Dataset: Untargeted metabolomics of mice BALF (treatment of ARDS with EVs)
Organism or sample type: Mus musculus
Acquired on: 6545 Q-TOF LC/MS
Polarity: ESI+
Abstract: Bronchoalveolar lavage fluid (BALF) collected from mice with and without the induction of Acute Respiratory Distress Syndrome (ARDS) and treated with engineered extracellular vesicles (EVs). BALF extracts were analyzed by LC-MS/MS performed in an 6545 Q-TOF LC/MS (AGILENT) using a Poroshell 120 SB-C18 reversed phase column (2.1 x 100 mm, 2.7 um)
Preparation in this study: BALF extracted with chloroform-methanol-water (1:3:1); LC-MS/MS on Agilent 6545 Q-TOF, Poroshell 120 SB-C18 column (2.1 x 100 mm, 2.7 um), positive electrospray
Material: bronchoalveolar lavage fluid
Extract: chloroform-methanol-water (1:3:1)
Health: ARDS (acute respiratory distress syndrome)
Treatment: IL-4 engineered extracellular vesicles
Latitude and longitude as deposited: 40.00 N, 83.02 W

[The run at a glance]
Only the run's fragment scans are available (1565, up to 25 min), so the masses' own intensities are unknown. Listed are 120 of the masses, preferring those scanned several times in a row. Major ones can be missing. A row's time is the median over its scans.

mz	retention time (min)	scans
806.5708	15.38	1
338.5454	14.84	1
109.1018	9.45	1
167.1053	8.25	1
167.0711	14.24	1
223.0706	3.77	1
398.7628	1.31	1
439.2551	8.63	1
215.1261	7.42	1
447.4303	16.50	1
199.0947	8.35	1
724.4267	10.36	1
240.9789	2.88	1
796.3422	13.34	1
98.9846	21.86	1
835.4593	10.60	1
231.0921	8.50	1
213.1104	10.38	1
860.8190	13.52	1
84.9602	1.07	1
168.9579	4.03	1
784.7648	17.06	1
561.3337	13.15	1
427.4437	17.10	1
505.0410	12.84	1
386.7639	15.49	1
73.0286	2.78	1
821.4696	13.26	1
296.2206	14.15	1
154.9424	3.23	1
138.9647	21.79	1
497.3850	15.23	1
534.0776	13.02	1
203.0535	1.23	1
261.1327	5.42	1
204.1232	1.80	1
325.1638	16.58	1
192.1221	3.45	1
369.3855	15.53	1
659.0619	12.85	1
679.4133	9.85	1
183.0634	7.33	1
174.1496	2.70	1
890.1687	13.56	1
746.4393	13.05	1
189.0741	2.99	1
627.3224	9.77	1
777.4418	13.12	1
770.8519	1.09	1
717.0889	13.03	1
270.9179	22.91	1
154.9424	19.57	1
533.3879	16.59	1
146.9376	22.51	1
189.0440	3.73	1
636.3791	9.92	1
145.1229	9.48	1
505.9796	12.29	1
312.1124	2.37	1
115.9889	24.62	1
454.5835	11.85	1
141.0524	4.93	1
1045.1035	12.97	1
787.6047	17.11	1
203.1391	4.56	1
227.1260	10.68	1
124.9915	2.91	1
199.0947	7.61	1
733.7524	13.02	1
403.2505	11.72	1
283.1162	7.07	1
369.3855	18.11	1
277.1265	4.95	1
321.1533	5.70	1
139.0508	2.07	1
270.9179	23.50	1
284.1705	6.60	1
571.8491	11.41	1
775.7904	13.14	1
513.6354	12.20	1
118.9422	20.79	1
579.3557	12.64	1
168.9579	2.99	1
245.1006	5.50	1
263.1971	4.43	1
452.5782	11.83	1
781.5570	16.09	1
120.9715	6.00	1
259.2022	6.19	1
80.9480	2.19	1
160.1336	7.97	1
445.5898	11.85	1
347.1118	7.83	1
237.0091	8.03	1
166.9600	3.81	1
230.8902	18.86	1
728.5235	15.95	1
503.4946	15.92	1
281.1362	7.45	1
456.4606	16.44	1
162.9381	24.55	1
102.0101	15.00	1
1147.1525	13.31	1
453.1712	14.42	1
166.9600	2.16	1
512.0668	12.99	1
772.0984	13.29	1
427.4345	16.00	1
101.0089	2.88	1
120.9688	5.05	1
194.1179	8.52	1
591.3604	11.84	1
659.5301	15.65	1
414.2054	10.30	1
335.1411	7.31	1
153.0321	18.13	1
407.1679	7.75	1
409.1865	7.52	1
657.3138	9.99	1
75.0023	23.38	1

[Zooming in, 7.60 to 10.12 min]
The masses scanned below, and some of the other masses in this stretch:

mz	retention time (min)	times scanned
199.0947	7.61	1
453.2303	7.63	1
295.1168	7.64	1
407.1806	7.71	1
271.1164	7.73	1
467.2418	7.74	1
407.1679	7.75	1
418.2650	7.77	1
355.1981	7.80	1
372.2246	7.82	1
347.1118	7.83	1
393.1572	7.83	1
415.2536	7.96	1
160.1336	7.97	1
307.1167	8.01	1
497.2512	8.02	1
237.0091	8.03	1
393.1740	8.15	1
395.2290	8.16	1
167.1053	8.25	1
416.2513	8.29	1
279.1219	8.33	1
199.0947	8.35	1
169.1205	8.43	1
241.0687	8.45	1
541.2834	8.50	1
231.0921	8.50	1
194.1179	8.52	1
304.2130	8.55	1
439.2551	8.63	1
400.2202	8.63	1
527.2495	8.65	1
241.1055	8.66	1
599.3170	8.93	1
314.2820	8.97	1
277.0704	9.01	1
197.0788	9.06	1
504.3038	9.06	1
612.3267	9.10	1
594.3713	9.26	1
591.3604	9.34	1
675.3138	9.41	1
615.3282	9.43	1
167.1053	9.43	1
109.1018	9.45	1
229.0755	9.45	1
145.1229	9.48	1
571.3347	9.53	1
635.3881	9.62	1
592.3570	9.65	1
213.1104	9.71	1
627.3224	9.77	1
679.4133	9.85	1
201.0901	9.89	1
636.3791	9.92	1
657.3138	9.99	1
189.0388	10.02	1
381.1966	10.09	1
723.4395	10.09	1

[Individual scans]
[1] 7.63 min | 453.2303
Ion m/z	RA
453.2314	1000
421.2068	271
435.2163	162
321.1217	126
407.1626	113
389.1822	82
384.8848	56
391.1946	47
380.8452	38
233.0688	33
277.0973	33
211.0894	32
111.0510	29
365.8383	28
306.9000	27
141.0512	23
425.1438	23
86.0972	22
Tentative composition C25H30FN4O3+. A better scan would help confirm this.

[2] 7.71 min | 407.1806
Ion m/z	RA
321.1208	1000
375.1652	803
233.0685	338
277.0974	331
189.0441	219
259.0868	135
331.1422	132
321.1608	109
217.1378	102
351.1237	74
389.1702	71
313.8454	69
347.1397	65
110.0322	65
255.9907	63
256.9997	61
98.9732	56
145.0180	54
Ranked ion formulas (unconfirmed): C21H25F2N2O4+ 0.56; C21H28FN2O3S+ 0.44. If right, neutral C21H24F2N2O4, [M+H]+. Under C21H25F2N2O4+: peaks explained: 389.1702 C21H23F2N2O3+, 347.1397 C18H20FN2O4+, 321.1208 C20H15F2N2+, 277.0974 C14H14FN2O3+, 259.0868 C14H12FN2O2+, 217.1378 C15H18F+. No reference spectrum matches.

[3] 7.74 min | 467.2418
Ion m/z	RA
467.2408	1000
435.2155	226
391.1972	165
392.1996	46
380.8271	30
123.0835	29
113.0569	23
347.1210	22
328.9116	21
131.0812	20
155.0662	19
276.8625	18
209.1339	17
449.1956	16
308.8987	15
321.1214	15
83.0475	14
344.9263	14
Tentative composition C26H36NaO6+.

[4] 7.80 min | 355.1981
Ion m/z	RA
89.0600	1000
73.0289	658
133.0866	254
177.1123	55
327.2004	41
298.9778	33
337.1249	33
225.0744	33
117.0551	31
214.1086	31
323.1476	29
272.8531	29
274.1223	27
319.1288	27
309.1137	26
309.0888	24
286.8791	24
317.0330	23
Likely formula C15H30O9 ([M+H]+, ion C15H31O9+). (p = 0.96). Class: Carboxylic acids and derivatives.
Ranked candidates for C15H30O9 [M+H]+: O=COCCOCCOCCOCCOCCOCCOCCO (in silico) (0.22); other (0.78)
Peak assignments: 327.2004: C14H31O8+ (loss of CO); 177.1123: C8H17O4+; 133.0866: C6H13O3+; 89.0600: C4H9O2+; 73.0289: C3H5O2+

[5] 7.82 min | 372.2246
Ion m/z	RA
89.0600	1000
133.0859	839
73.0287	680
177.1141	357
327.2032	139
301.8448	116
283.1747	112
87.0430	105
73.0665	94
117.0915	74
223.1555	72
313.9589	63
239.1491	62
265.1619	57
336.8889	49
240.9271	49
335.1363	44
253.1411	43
Appears at about the same time as scan 4, and the two masses fit one molecule, C15H30O9, as [M+H]+ there and [M+NH4]+ here. So this ion is probably C15H34NO9+.
Ranked candidates for C15H30O9 [M+NH4]+: O=COCCOCCOCCOCCOCCOCCOCCO (in silico) (0.22); O=C(O)CCOCCOCCOCCOCCOCCOCCO (0.05); other (0.73)
Peak assignments: 327.2032: C14H31O8+ (loss of CH3NO); 283.1747: C12H27O7+ (loss of C3H7NO2); 239.1491: C10H23O6+; 223.1555: C10H23O5+; 133.0859: C6H13O3+; 117.0915: C6H13O2+; 89.0600: C4H9O2+; 73.0287: C3H5O2+

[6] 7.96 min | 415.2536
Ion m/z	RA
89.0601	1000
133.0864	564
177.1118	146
Best structure, with high confidence: Nonaethylene glycol, OCCOCCOCCOCCOCCOCCOCCOCCOCCO (C18H38O10, [M+H]+). (p = 0.92).
Ranked candidates for C18H38O10 [M+H]+: Nonaethylene glycol, OCCOCCOCCOCCOCCOCCOCCOCCOCCO (0.92); other (0.08)
Peak assignments: 177.1118: C8H17O4+; 133.0864: C6H13O3+; 89.0601: C4H9O2+

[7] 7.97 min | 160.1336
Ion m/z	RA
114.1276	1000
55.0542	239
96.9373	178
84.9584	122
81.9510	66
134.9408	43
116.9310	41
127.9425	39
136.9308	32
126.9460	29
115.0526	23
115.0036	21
Ion formula C8H18NO2+; adduct and structure open. A better scan would help confirm this. (p = 0.98).
Peak assignments: 114.1276: C7H16N+ (loss of CH2O2); 55.0542: C4H7+

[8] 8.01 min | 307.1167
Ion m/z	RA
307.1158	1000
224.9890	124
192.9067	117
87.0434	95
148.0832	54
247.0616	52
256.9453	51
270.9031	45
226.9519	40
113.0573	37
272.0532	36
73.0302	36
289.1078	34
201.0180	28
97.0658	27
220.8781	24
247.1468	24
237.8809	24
No formula scored well. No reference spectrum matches.

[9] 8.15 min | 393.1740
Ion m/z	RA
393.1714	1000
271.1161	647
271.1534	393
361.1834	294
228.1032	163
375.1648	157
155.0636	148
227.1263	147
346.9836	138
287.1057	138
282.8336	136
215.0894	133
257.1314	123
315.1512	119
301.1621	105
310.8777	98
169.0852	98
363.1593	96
No formula scored well. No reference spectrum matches.

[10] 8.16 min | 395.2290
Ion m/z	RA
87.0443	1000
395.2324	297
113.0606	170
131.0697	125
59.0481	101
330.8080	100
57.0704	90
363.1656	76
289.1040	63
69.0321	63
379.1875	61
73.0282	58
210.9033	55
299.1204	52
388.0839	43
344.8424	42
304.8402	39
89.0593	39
No formula scored well. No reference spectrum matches.

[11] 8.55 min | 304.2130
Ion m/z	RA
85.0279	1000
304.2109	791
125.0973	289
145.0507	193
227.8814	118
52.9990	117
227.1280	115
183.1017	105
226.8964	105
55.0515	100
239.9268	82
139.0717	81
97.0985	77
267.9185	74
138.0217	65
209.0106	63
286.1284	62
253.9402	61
Ion formula C15H30NO5+; adduct and structure open. (p = 0.96). Class: Fatty Acyls.
Peak assignments: 304.2109: C15H30NO5+ precursor; 227.1280: C12H19O4+; 145.0507: C6H9O4+; 85.0279: C4H5O2+

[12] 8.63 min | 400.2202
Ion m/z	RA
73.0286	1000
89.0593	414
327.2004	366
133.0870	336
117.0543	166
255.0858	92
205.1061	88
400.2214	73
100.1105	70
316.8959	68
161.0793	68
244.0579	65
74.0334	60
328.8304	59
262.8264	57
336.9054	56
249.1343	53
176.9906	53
Tentative composition C16H34NO10+. (p = 0.65).
Ranked candidates for C16H30O10 [M+NH4]+: O=C(O)CCOCCOCCOCCOCCOCCOCCC(=O)O (0.38); O=COCCOCCOCCOCCOCCOCCOCCOC=O (in silico) (0.03); other (0.59)
Peak assignments: 400.2214: C16H34NO10+ precursor; 327.2004: C14H31O8+ (loss of C2H3NO2); 249.1343: C11H21O6+; 133.0870: C6H13O3+; 117.0543: C5H9O3+; 89.0593: C4H9O2+; 73.0286: C3H5O2+

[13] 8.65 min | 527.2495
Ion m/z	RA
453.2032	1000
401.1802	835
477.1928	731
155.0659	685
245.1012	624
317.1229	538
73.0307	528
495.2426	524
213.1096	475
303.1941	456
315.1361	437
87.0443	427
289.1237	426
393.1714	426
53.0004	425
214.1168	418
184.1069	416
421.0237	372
No formula scored well. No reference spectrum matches.

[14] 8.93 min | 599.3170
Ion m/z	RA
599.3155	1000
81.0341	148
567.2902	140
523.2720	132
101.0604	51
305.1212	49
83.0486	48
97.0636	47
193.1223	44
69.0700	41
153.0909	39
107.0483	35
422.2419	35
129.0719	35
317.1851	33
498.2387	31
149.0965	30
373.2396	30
Neutral losses: CH4O to 567.2902. No formula scored well. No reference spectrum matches.

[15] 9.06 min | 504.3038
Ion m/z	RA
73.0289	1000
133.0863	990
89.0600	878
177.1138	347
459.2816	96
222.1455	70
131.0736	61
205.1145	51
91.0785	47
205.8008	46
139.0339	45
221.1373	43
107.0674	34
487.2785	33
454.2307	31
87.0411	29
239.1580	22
Likely formula C21H42O12 ([M+NH4]+, ion C21H46NO12+). (p = 0.92). Class: Carboxylic acids and derivatives.
Peak assignments: 459.2816: C20H43O11+ (loss of CH3NO); 133.0863: C6H13O3+; 89.0600: C4H9O2+; 73.0289: C3H5O2+

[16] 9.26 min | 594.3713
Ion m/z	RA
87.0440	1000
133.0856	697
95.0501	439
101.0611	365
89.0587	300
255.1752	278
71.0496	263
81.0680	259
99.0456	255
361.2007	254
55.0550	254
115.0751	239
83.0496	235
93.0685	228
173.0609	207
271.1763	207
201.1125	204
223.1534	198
No formula scored well. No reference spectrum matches.

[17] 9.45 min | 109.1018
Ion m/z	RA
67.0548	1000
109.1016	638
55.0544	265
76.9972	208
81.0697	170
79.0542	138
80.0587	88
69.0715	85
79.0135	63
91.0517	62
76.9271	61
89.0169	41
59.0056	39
Ion formula C8H13+; adduct and structure open. (p = 0.99).
Peak assignments: 109.1016: C8H13+ precursor; 81.0697: C6H9+ (loss of C2H4); 79.0542: C6H7+ (loss of C2H6); 67.0548: C5H7+ (loss of C3H6); 55.0544: C4H7+ (loss of C4H6)

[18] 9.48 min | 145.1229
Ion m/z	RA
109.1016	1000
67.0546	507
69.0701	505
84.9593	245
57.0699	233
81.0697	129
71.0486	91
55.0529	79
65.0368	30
Likely formula C8H16O2 ([M+H]+, ion C8H17O2+). (p = 0.93).
Peak assignments: 109.1016: C8H13+ (loss of 2 H2O); 81.0697: C6H9+; 71.0486: C4H7O+ (loss of C4H10O); 69.0701: C5H9+ (loss of C3H8O2); 67.0546: C5H7+; 57.0699: C4H9+ (loss of C4H8O2)

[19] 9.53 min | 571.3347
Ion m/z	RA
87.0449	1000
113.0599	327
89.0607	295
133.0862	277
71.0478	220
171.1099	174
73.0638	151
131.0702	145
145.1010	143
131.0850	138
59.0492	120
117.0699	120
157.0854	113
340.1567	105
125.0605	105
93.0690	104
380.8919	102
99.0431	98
Tentative composition C26H51O13+. (p = 0.55).
Peak assignments: 157.0854: C8H13O3+; 145.1010: C11H13+; 133.0862: C6H13O3+; 131.0850: C10H11+; 131.0702: C6H11O3+; 125.0605: C7H9O2+; 117.0699: C9H9+; 113.0599: C6H9O2+; 89.0607: C4H9O2+; 87.0449: C4H7O2+; 59.0492: C3H7O+

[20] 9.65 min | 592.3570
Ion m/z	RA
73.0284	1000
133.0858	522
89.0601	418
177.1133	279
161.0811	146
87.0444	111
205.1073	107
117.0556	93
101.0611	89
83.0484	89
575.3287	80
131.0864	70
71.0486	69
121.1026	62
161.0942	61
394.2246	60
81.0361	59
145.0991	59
Likely formula C25H50O14 ([M+NH4]+, ion C25H54NO14+). (p = 0.92).
Ranked candidates for C25H50O14 [M+NH4]+: O=COCCOCCOCCOCCOCCOCCOCCOCCOCCOCCOCCOCCO (in silico) (0.19); COC(=O)COCCOCCOCCOCCOCCOCCOCCOCCOCCOCCOCCO (0.05); O=C(O)CCOCCOCCOCCOCCOCCOCCOCCOCCOCCOCCOCCO (0.04); other (0.72)
Peak assignments: 575.3287: C25H51O14+ (loss of NH3); 205.1073: C9H17O5+; 177.1133: C8H17O4+; 161.0811: C7H13O4+; 133.0858: C6H13O3+; 131.0864: C10H11+; 117.0556: C5H9O3+; 89.0601: C4H9O2+; 87.0444: C4H7O2+; 83.0484: C5H7O+; 73.0284: C3H5O2+; 71.0486: C4H7O+

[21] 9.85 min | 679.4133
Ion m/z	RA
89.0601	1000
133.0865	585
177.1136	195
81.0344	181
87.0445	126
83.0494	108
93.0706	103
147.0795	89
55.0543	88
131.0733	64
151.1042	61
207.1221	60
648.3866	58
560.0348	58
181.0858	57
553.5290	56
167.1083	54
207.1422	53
Best structure, with high confidence: HO-PEG15-OH, OCCOCCOCCOCCOCCOCCOCCOCCOCCOCCOCCOCCOCCOCCOCCO (C30H62O16, [M+H]+). (p = 0.92).
Ranked candidates for C30H62O16 [M+H]+: HO-PEG15-OH, OCCOCCOCCOCCOCCOCCOCCOCCOCCOCCOCCOCCOCCOCCOCCO (0.92); other (0.08)
Peak assignments: 207.1221: C9H19O5+; 181.0858: C10H13O3+; 133.0865: C6H13O3+; 93.0706: C7H9+; 89.0601: C4H9O2+; 87.0445: C4H7O2+; 83.0494: C5H7O+; 81.0344: C5H5O+; 55.0543: C4H7+

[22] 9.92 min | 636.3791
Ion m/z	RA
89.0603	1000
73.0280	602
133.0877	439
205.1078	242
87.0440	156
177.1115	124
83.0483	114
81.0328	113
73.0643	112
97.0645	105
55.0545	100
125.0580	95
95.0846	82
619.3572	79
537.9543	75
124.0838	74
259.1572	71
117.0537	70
No formula scored well. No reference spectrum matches.

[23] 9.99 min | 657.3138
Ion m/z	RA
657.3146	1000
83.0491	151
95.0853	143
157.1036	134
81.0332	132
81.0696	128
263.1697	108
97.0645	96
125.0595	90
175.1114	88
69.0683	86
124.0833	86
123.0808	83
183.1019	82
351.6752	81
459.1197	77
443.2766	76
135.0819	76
Tentative composition C32H49O14+.

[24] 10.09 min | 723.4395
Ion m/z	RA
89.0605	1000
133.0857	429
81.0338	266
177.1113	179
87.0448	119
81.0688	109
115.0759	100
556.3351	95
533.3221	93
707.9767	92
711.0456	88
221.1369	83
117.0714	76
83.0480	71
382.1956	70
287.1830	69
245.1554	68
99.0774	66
Best structure, with high confidence: HO-PEG16-OH, OCCOCCOCCOCCOCCOCCOCCOCCOCCOCCOCCOCCOCCOCCOCCOCCO (C32H66O17, [M+H]+). (p = 0.98). Class: Organooxygen compounds.
Ranked candidates for C32H66O17 [M+H]+: HO-PEG16-OH, OCCOCCOCCOCCOCCOCCOCCOCCOCCOCCOCCOCCOCCOCCOCCOCCO (0.98); other (0.02)
Peak assignments: 245.1554: C16H21O2+; 133.0857: C6H13O3+; 115.0759: C6H11O2+; 89.0605: C4H9O2+; 87.0448: C4H7O2+; 81.0338: C5H5O+

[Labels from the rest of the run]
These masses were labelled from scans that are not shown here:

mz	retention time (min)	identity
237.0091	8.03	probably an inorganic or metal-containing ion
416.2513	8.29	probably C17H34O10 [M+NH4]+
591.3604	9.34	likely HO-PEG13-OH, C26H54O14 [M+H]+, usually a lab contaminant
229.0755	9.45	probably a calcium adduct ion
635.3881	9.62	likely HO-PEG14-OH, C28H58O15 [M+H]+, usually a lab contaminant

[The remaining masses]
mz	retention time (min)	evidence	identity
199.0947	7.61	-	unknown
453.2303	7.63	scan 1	tentatively C25H30FN4O3+
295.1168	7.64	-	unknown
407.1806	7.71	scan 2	unknown
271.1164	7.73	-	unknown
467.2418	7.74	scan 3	tentatively C26H36NaO6+
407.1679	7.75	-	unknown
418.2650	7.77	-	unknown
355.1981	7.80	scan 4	probably C15H30O9 [M+H]+
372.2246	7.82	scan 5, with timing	probably [M+NH4]+ of the molecule that gives 355.1981 (C15H30O9)
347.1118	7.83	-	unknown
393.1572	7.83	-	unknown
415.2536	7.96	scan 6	Nonaethylene glycol, C18H38O10 [M+H]+, usually a lab contaminant
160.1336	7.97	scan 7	probably C8H18NO2+
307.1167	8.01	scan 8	unknown
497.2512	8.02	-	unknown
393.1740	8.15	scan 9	unknown
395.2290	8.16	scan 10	unknown
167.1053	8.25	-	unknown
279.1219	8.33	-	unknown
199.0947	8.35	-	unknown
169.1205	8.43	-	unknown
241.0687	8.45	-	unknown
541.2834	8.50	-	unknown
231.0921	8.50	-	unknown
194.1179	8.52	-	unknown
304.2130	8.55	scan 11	C15H30NO5+
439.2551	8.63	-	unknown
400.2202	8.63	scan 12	tentatively C16H34NO10+
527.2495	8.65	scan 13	unknown
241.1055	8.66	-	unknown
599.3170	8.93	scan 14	unknown
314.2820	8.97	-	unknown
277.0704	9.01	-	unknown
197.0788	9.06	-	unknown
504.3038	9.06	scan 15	probably C21H42O12 [M+NH4]+
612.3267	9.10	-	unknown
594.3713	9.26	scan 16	unknown
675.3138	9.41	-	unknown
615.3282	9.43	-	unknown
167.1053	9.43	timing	probably [M+Na]+ of the molecule that gives 145.1229 (C8H16O2)
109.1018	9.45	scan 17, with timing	probably [M+H-2H2O]+ of the molecule that gives 145.1229 (C8H16O2)
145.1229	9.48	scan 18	probably C8H16O2 [M+H]+
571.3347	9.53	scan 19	tentatively C26H51O13+
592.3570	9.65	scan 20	probably C25H50O14 [M+NH4]+
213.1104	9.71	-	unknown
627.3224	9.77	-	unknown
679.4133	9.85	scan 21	HO-PEG15-OH, C30H62O16 [M+H]+, usually a lab contaminant
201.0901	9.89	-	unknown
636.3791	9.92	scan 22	unknown
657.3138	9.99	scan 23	tentatively C32H49O14+
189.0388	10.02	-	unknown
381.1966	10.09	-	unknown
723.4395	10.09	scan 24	HO-PEG16-OH, C32H66O17 [M+H]+, usually a lab contaminant

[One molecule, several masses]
- At 7.80 min, 2 masses probably come from one molecule, C15H30O9: 355.1981 [M+H]+ and 372.2246 [M+NH4]+.
- At 9.48 min, 3 masses probably come from one molecule, C8H16O2: 145.1229 [M+H]+, 167.1053 [M+Na]+ and 109.1018 [M+H-2H2O]+.